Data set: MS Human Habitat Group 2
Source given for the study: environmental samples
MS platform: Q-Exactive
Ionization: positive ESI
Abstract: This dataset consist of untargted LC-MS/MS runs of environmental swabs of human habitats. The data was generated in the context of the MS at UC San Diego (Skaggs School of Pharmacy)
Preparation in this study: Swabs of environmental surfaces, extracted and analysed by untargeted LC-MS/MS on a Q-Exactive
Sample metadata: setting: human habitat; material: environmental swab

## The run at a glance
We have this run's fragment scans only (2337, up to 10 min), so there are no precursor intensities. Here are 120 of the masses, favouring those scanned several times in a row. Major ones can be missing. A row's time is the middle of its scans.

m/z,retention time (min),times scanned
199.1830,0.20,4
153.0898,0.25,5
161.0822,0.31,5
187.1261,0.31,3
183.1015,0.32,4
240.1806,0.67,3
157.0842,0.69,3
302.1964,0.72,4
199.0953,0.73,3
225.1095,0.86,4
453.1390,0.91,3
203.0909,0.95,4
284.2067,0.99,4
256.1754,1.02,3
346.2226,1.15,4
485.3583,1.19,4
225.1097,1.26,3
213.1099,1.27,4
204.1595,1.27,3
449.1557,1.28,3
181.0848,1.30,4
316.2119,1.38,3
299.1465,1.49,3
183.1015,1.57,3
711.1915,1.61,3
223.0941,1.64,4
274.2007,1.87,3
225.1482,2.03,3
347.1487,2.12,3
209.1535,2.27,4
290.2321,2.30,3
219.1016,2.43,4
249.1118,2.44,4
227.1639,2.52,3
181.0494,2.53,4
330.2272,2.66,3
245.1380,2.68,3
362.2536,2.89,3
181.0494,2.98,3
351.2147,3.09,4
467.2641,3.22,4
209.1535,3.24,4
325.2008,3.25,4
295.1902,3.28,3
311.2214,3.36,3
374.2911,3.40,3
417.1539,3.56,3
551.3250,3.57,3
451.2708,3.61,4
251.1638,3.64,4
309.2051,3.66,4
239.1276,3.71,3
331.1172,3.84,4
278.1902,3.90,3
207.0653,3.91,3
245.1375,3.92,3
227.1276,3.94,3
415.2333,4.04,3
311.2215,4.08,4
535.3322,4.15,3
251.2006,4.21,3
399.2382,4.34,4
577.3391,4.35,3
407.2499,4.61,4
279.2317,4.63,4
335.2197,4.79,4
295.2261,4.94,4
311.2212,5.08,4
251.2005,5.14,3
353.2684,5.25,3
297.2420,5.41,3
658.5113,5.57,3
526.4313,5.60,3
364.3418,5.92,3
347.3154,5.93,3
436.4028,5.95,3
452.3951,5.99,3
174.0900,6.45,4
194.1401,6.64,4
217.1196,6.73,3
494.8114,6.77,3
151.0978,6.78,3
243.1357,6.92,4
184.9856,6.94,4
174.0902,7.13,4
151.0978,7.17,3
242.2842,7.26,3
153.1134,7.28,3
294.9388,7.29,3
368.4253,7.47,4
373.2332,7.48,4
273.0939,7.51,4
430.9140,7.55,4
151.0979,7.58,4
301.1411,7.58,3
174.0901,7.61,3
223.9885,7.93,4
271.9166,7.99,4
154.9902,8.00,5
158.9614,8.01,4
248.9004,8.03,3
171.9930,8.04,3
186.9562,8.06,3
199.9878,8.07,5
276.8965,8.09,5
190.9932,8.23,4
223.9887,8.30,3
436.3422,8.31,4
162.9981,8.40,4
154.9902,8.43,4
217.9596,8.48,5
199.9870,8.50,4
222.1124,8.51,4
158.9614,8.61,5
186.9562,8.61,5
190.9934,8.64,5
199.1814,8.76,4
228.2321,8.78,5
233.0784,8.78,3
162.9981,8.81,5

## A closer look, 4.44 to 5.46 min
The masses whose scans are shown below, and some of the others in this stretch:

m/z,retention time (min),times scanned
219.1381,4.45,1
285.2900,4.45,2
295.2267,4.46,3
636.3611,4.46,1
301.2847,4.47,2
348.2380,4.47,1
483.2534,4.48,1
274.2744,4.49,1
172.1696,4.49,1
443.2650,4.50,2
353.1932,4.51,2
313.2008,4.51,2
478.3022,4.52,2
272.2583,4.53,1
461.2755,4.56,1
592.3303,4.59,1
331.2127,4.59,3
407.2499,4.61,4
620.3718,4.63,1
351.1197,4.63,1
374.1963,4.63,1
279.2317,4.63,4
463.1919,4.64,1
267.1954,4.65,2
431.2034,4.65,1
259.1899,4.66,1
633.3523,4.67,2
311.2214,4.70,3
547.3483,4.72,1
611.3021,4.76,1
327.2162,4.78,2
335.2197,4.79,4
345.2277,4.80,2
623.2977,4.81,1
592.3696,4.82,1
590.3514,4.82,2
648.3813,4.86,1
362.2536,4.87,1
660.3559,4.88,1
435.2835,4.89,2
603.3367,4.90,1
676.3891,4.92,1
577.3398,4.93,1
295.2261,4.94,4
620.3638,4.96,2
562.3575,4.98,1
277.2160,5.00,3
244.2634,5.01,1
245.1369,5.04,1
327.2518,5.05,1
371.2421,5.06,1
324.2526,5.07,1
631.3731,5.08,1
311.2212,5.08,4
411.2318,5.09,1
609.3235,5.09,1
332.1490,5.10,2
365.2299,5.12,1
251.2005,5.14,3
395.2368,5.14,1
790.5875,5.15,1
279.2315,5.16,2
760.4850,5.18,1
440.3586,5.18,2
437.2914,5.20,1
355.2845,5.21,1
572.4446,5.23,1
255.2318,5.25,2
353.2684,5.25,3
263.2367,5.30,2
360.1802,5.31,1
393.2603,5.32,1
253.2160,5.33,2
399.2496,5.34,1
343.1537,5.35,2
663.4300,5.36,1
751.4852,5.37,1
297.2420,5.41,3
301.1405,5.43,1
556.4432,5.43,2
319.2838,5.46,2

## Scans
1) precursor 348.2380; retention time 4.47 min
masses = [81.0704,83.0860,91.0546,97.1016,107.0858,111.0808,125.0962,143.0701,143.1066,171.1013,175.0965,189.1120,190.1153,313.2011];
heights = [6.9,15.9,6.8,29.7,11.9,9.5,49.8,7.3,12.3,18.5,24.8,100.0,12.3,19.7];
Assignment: Likely formula C17H30O6 ([M+NH4]+, ion C17H34NO6+).
Peak assignments:
81.0704 = C6H9+
83.0860 = C6H11+
91.0546 = C7H7+
97.1016 = C7H13+
107.0858 = C8H11+
111.0808 = C7H11O+
143.0701 = C7H11O3+
143.1066 = C8H15O2+
171.1013 = C9H15O3+
175.0965 = C8H15O4+
189.1120 = C9H17O4+
313.2011 = C17H29O5+ loss of H2O + NH3

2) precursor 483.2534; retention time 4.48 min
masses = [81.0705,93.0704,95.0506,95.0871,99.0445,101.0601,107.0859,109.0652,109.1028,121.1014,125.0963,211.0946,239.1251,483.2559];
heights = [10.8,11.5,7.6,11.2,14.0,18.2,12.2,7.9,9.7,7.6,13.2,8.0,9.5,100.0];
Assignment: Ion formula C23H40NaO9+; adduct and structure open. Another ion of the same compound would help confirm this.

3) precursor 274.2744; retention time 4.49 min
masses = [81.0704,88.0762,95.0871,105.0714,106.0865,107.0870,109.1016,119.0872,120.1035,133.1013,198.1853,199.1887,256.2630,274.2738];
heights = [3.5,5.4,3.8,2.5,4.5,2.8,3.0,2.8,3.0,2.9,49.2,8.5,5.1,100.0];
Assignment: Likely formula C16H32O2 ([M+NH4]+, ion C16H36NO2+).

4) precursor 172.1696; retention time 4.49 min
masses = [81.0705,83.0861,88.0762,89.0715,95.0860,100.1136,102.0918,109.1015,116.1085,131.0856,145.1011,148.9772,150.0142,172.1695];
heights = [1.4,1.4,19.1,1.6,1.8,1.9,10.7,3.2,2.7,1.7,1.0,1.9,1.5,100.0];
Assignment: Formula candidates: C10H22NO+ 0.68. If right, neutral C10H21NO, [M+H]+. Under C10H22NO+: assigned ions: 109.1015 C8H13+, 102.0918 C5H12NO+, 95.0860 C7H11+, 88.0762 C4H10NO+, 83.0861 C6H11+, 81.0705 C6H9+. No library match.

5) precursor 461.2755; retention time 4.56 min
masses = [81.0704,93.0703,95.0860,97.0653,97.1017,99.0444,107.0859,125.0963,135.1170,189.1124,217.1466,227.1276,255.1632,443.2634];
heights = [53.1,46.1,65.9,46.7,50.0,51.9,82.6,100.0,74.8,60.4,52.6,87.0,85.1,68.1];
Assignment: Ion formula probably C23H41O9+. Another ion of the same compound would help confirm this.
Peak assignments:
81.0704 = C6H9+
93.0703 = C7H9+
95.0860 = C7H11+
97.0653 = C6H9O+
97.1017 = C7H13+
99.0444 = C5H7O2+
107.0859 = C8H11+
135.1170 = C10H15+
189.1124 = C9H17O4+
227.1276 = C12H19O4+
443.2634 = C23H39O8+ loss of H2O

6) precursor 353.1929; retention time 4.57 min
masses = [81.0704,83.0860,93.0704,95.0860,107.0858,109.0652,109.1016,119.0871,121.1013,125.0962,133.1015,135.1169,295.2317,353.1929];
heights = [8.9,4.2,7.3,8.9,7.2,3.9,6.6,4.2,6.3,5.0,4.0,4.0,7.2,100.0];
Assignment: Appears at about the same time as scan 1, and together they fit one molecule, C17H30O6, as [M+NH4]+ there and [M+Na]+ here. So this ion is probably C17H30NaO6+.
Peak assignments:
81.0704 = C6H9+
83.0860 = C6H11+
93.0704 = C7H9+
95.0860 = C7H11+
107.0858 = C8H11+
109.0652 = C7H9O+
109.1016 = C8H13+
121.1013 = C9H13+
133.1015 = C10H13+
135.1169 = C10H15+
353.1929 = C17H30NaO6+ (precursor)

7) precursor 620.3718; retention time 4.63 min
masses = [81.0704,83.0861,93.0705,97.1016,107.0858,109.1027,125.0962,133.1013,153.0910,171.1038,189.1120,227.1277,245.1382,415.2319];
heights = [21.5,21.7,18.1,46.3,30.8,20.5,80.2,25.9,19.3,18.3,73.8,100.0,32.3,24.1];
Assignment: Small ions: 133.1013 C10H13+, 107.0858 C8H11+, 97.1016 C7H13+, 93.0705 C7H9+, 83.0861 C6H11+, 81.0704 C6H9+. No formula scored well. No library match.

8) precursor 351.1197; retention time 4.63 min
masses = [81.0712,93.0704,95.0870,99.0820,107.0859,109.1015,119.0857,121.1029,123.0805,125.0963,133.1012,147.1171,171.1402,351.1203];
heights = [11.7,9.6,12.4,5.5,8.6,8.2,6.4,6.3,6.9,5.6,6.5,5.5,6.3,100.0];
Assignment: Ion formula probably C16H24KO6+.

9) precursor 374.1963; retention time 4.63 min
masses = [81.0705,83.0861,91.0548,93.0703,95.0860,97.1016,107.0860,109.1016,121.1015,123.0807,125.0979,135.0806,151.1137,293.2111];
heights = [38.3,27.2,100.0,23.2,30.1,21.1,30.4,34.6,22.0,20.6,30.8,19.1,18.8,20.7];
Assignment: Ion formula probably C21H28NO5+.
Peak assignments:
81.0705 = C6H9+
83.0861 = C6H11+
91.0548 = C7H7+
93.0703 = C7H9+
95.0860 = C7H11+
97.1016 = C7H13+
107.0860 = C8H11+
109.1016 = C8H13+
121.1015 = C9H13+

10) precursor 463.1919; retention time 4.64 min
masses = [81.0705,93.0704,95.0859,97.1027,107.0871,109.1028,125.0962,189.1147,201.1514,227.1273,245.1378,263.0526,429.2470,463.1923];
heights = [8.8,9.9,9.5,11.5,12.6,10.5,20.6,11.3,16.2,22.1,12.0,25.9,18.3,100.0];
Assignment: Small ions: 95.0859 C7H11+, 93.0704 C7H9+, 81.0705 C6H9+. Formula candidates: C19H31N2O11+ 0.36. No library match.

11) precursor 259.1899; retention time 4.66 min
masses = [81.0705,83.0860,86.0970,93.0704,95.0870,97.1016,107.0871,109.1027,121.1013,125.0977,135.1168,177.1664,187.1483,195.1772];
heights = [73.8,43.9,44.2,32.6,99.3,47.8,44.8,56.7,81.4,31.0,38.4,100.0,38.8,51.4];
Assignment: Small ions: 97.1016 C7H13+, 86.0970 C5H12N+, 83.0860 C6H11+, 81.0705 C6H9+. No formula scored well. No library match.

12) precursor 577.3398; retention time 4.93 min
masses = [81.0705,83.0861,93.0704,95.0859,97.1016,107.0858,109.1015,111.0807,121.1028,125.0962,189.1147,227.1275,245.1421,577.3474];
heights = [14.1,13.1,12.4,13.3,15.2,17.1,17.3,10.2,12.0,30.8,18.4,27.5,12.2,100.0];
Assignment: Small ions: 111.0807 C7H11O+, 109.1015 C8H13+, 107.0858 C8H11+, 97.1016 C7H13+, 95.0859 C7H11+, 93.0704 C7H9+, 83.0861 C6H11+, 81.0705 C6H9+. No formula scored well. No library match.

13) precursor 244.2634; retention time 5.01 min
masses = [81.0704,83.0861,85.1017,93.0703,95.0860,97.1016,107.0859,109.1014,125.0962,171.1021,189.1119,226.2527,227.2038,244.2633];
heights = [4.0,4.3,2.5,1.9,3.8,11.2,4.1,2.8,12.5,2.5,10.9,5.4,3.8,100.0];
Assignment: Likely formula C15H33NO ([M+H]+, ion C15H34NO+).

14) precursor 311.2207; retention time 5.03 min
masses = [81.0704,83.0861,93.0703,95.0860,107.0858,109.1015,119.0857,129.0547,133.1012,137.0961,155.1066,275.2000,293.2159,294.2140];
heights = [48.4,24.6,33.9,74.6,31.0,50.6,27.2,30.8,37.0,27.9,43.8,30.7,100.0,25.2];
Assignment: Ion formula C18H31O4+; adduct and structure open.
Peak assignments:
81.0704 = C6H9+
83.0861 = C6H11+
93.0703 = C7H9+
95.0860 = C7H11+
107.0858 = C8H11+
109.1015 = C8H13+
119.0857 = C9H11+
129.0547 = C6H9O3+
133.1012 = C10H13+
137.0961 = C9H13O+
155.1066 = C9H15O2+
275.2000 = C18H27O2+ loss of 2 H2O

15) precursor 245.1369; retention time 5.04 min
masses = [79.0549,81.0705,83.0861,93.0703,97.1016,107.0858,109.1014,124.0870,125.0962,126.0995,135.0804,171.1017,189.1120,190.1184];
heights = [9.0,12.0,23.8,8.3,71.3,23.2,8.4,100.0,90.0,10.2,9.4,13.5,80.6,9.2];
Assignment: Small ions: 124.0870 C6H10N3+, 109.1014 C8H13+, 107.0858 C8H11+, 97.1016 C7H13+, 93.0703 C7H9+, 83.0861 C6H11+, 81.0705 C6H9+, 79.0549 C6H7+. No formula scored well. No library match.

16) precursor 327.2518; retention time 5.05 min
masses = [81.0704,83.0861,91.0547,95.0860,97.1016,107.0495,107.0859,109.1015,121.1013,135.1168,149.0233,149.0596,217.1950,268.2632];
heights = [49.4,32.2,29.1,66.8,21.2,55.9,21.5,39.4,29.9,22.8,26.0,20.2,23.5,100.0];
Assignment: Ion formula C19H35O4+; adduct and structure open.
Peak assignments:
81.0704 = C6H9+
83.0861 = C6H11+
91.0547 = C7H7+
95.0860 = C7H11+
97.1016 = C7H13+
107.0495 = C7H7O+
107.0859 = C8H11+
109.1015 = C8H13+
121.1013 = C9H13+
135.1168 = C10H15+
149.0596 = C9H9O2+
217.1950 = C16H25+

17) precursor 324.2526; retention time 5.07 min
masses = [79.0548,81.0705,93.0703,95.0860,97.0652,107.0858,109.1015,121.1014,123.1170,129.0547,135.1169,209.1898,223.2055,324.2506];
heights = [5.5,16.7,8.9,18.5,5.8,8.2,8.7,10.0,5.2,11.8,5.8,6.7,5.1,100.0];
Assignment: Formula candidates: C19H34NO3+ 0.86. If right, neutral C19H33NO3, [M+H]+. Under C19H34NO3+: fragments: 223.2055 C15H27O+, 209.1898 C14H25O+, 135.1169 C10H15+, 129.0547 C6H9O3+, 123.1170 C9H15+, 121.1014 C9H13+, 109.1015 C8H13+, 107.0858 C8H11+, 97.0652 C6H9O+, 95.0860 C7H11+, 93.0703 C7H9+, 81.0705 C6H9+, 79.0548 C6H7+. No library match.

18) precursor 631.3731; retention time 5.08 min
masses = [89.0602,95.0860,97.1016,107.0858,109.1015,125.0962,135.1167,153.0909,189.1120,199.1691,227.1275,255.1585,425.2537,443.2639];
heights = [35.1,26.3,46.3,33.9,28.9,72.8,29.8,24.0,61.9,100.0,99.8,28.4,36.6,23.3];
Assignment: Small ions: 135.1167 C10H15+, 109.1015 C8H13+, 107.0858 C8H11+, 97.1016 C7H13+, 95.0860 C7H11+, 89.0602 C4H9O2+. No formula scored well. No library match.

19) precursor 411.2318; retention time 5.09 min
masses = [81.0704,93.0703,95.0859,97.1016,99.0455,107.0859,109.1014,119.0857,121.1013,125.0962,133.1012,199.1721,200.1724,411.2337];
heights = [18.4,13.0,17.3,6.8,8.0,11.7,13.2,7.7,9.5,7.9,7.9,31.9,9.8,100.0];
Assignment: Small ions: 133.1012 C10H13+, 121.1013 C9H13+, 119.0857 C9H11+, 109.1014 C8H13+, 107.0859 C8H11+, 97.1016 C7H13+, 95.0859 C7H11+, 93.0703 C7H9+, 81.0704 C6H9+. No formula scored well. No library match.

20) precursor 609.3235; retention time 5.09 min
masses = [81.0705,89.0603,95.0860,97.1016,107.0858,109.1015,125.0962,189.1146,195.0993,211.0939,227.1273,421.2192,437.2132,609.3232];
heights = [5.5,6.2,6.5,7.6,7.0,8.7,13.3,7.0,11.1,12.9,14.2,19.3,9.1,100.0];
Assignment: Ion formula probably C30H50NaO11+.
Peak assignments:
81.0705 = C6H9+
89.0603 = C4H9O2+
95.0860 = C7H11+
97.1016 = C7H13+
107.0858 = C8H11+
109.1015 = C8H13+
195.0993 = C9H16NaO3+
211.0939 = C9H16NaO4+
227.1273 = C12H19O4+
421.2192 = C21H34NaO7+
437.2132 = C21H34NaO8+
609.3232 = C30H50NaO11+ (precursor)

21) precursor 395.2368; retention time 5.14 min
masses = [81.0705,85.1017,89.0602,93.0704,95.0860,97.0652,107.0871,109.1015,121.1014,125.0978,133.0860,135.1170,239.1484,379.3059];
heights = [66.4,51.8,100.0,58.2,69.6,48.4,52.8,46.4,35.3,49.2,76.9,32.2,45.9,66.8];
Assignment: Small ions: 135.1170 C10H15+, 121.1014 C9H13+, 109.1015 C8H13+, 97.0652 C6H9O+, 95.0860 C7H11+, 93.0704 C7H9+, 89.0602 C4H9O2+, 85.1017 C6H13+, 81.0705 C6H9+. No formula scored well. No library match.

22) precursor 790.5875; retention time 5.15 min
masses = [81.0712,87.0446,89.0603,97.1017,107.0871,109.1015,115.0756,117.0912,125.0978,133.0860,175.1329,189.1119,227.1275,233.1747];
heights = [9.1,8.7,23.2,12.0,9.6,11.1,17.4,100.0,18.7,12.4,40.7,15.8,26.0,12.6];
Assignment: [M+NH4]+ of C39H80O14; best candidate, uncertain: CC(O)COC(C)COC(C)COC(C)COC(C)COC(C)COC(C)COC(C)COC(C)COC(C)COC(C)COC(C)COC(C)CO. This scan alone may not settle the call.
Peak assignments:
87.0446 = C4H7O2+
89.0603 = C4H9O2+
97.1017 = C7H13+
109.1015 = C8H13+
115.0756 = C6H11O2+
117.0912 = C6H13O2+
133.0860 = C6H13O3+
175.1329 = C9H19O3+
189.1119 = C9H17O4+
227.1275 = C12H19O4+
233.1747 = C12H25O4+
Structure candidates for C39H80O14 [M+NH4]+, most likely first:
CC(O)COC(C)COC(C)COC(C)COC(C)COC(C)COC(C)COC(C)COC(C)COC(C)COC(C)COC(C)COC(C)CO: 69%
other: 31%

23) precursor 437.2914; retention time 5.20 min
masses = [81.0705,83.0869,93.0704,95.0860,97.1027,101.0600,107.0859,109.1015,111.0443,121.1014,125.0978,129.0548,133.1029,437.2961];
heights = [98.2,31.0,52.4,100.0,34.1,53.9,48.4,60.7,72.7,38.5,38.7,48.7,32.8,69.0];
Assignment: Small ions: 129.0548 C6H9O3+, 121.1014 C9H13+, 111.0443 C6H7O2+, 109.1015 C8H13+, 107.0859 C8H11+, 101.0600 C5H9O2+, 95.0860 C7H11+, 93.0704 C7H9+, 81.0705 C6H9+. No formula scored well. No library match.

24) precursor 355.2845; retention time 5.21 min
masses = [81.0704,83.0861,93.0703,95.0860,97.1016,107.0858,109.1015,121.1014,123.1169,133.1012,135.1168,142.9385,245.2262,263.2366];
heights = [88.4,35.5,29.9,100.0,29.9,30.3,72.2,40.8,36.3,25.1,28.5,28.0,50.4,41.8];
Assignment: Likely formula C21H38O4 ([M+H]+, ion C21H39O4+).
Peak assignments:
81.0704 = C6H9+
83.0861 = C6H11+
93.0703 = C7H9+
95.0860 = C7H11+
97.1016 = C7H13+
107.0858 = C8H11+
109.1015 = C8H13+
121.1014 = C9H13+
123.1169 = C9H15+
133.1012 = C10H13+
135.1168 = C10H15+
245.2262 = C18H29+
263.2366 = C18H31O+ loss of C3H8O3

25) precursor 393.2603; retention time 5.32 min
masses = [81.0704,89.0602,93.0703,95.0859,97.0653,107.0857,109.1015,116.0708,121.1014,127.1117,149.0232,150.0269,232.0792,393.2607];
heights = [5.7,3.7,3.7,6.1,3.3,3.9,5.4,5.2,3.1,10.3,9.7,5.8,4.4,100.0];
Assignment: Likely formula C21H38O5 ([M+Na]+, ion C21H38NaO5+). Another ion of the same compound would help confirm this.
Peak assignments:
81.0704 = C6H9+
93.0703 = C7H9+
95.0859 = C7H11+
97.0653 = C6H9O+
107.0857 = C8H11+
109.1015 = C8H13+
121.1014 = C9H13+
127.1117 = C8H15O+
393.2607 = C21H38NaO5+ (precursor)

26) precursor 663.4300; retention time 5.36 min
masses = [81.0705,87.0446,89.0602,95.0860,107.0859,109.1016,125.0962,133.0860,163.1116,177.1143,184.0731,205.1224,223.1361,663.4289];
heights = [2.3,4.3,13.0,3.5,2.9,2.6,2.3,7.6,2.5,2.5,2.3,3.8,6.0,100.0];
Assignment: [M+Na]+ of C32H64O12; a weak lead is CCCCCCCCCCCC(=O)OCCOCCOCCOCCOCCOCCOCCOCCOCCOCCO or something close to it. Another ion of the same compound would help confirm this.
Peak assignments:
81.0705 = C6H9+
87.0446 = C4H7O2+
89.0602 = C4H9O2+
95.0860 = C7H11+
107.0859 = C8H11+
109.1016 = C8H13+
133.0860 = C6H13O3+
163.1116 = C11H15O+
205.1224 = C13H17O2+
663.4289 = C32H64NaO12+ (precursor)

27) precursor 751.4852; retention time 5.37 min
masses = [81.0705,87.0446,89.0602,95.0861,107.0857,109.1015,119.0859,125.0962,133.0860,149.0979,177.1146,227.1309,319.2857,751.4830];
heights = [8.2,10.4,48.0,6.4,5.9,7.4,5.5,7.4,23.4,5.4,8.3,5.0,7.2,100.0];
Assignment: Likely formula C36H72O14 ([M+Na]+, ion C36H72NaO14+). Another ion of the same compound would help confirm this.
Peak assignments:
81.0705 = C6H9+
87.0446 = C4H7O2+
89.0602 = C4H9O2+
95.0861 = C7H11+
107.0857 = C8H11+
109.1015 = C8H13+
119.0859 = C9H11+
133.0860 = C6H13O3+
319.2857 = C18H39O4+
751.4830 = C36H72NaO14+ (precursor)

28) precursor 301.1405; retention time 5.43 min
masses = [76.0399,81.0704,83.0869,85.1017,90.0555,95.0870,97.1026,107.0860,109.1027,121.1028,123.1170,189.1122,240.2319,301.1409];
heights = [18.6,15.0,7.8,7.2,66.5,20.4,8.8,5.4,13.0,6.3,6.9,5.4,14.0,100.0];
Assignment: Ion formula probably C13H21N2O6+. This spectrum alone may not be enough to confirm it.
Peak assignments:
76.0399 = C2H6NO2+
81.0704 = C6H9+
85.1017 = C6H13+
90.0555 = C3H8NO2+
107.0860 = C8H11+
123.1170 = C9H15+
189.1122 = C9H17O4+
301.1409 = C13H21N2O6+ (precursor)

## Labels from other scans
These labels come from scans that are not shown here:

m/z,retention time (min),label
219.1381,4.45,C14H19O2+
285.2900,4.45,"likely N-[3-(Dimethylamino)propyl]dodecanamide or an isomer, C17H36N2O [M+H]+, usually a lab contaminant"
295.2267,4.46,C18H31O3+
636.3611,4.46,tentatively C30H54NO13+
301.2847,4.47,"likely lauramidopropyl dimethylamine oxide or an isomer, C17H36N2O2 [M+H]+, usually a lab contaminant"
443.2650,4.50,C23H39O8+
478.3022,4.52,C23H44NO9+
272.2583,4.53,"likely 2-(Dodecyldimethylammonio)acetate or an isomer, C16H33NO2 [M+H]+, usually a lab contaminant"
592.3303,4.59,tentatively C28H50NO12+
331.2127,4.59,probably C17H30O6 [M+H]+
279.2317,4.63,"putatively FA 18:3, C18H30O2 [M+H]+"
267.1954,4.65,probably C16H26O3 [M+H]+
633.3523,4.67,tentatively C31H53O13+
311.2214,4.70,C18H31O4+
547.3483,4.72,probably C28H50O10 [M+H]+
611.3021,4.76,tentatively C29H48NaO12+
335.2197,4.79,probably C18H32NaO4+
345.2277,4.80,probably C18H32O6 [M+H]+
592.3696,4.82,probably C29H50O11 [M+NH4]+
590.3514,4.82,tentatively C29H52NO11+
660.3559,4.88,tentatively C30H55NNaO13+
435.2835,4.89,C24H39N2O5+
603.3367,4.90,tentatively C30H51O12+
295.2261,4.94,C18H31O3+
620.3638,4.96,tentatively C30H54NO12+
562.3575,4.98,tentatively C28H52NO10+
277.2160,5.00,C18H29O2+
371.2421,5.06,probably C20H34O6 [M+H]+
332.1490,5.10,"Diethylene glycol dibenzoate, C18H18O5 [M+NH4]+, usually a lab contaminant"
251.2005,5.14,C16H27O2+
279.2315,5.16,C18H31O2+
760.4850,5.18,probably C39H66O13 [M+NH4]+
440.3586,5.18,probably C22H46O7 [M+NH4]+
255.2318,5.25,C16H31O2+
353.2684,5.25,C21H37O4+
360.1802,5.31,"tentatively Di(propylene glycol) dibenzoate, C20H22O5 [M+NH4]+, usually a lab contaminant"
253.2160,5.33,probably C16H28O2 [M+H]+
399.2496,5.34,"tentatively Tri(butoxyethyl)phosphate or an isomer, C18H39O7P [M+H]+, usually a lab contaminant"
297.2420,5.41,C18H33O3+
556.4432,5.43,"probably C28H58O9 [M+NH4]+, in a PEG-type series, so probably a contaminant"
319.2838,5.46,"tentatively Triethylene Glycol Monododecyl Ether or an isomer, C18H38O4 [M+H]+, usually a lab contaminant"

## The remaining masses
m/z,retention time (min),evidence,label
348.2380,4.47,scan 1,probably C17H30O6 [M+NH4]+
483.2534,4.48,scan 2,probably C23H40NaO9+
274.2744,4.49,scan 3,probably C16H32O2 [M+NH4]+
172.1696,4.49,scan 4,not assigned
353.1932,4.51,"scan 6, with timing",probably [M+Na]+ of the molecule that gives 348.2380 (C17H30O6)
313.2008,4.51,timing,probably [M+H-H2O]+ of the molecule that gives 348.2380 (C17H30O6)
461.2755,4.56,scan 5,tentatively C23H41O9+
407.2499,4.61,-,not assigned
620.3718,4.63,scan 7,not assigned
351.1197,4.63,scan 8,tentatively C16H24KO6+
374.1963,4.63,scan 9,tentatively C21H28NO5+
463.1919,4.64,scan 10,not assigned
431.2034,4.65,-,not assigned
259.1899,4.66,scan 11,not assigned
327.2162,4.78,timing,probably [M+H-H2O]+ of the molecule that gives 345.2277 (C18H32O6)
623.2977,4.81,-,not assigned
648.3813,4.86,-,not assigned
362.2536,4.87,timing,probably [M+NH4]+ of the molecule that gives 345.2277 (C18H32O6)
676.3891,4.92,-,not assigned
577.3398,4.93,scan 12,not assigned
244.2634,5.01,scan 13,probably C15H33NO [M+H]+
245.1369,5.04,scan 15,not assigned
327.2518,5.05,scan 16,C19H35O4+
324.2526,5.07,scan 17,not assigned
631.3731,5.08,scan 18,not assigned
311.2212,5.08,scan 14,C18H31O4+
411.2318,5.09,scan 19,not assigned
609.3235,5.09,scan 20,tentatively C30H50NaO11+
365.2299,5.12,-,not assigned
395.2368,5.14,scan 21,not assigned
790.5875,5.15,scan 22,"tentatively CC(O)COC(C)COC(C)COC(C)COC(C)COC(C)COC(C)COC(C)COC(C)COC(C)COC(C)COC(C)COC(C)CO, C39H80O14 [M+NH4]+, usually a lab contaminant"
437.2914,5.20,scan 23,not assigned
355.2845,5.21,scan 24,probably C21H38O4 [M+H]+
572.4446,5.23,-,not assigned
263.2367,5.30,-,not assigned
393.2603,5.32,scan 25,probably C21H38O5 [M+Na]+
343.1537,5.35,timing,"probably [M+H]+ of the molecule that gives 360.1802 (tentatively Di(propylene glycol) dibenzoate), usually a lab contaminant"
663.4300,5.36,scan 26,"tentatively CCCCCCCCCCCC(=O)OCCOCCOCCOCCOCCOCCOCCOCCOCCOCCO or an isomer, C32H64O12 [M+Na]+, usually a lab contaminant"
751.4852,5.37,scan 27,probably C36H72O14 [M+Na]+
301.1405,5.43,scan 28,tentatively C13H21N2O6+

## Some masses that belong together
- At 4.47 min, 3 masses probably come from one molecule, C17H30O6: 348.2380 [M+NH4]+, 353.1932 [M+Na]+ and 313.2008 [M+H-H2O]+.
- At 4.80 min, 3 masses probably come from one molecule, C18H32O6: 345.2277 [M+H]+, 362.2536 [M+NH4]+ and 327.2162 [M+H-H2O]+.
- At 5.31 min, 2 masses probably come from one molecule, tentatively Di(propylene glycol) dibenzoate (C20H22O5), usually a lab contaminant: 360.1802 [M+NH4]+ and 343.1537 [M+H]+.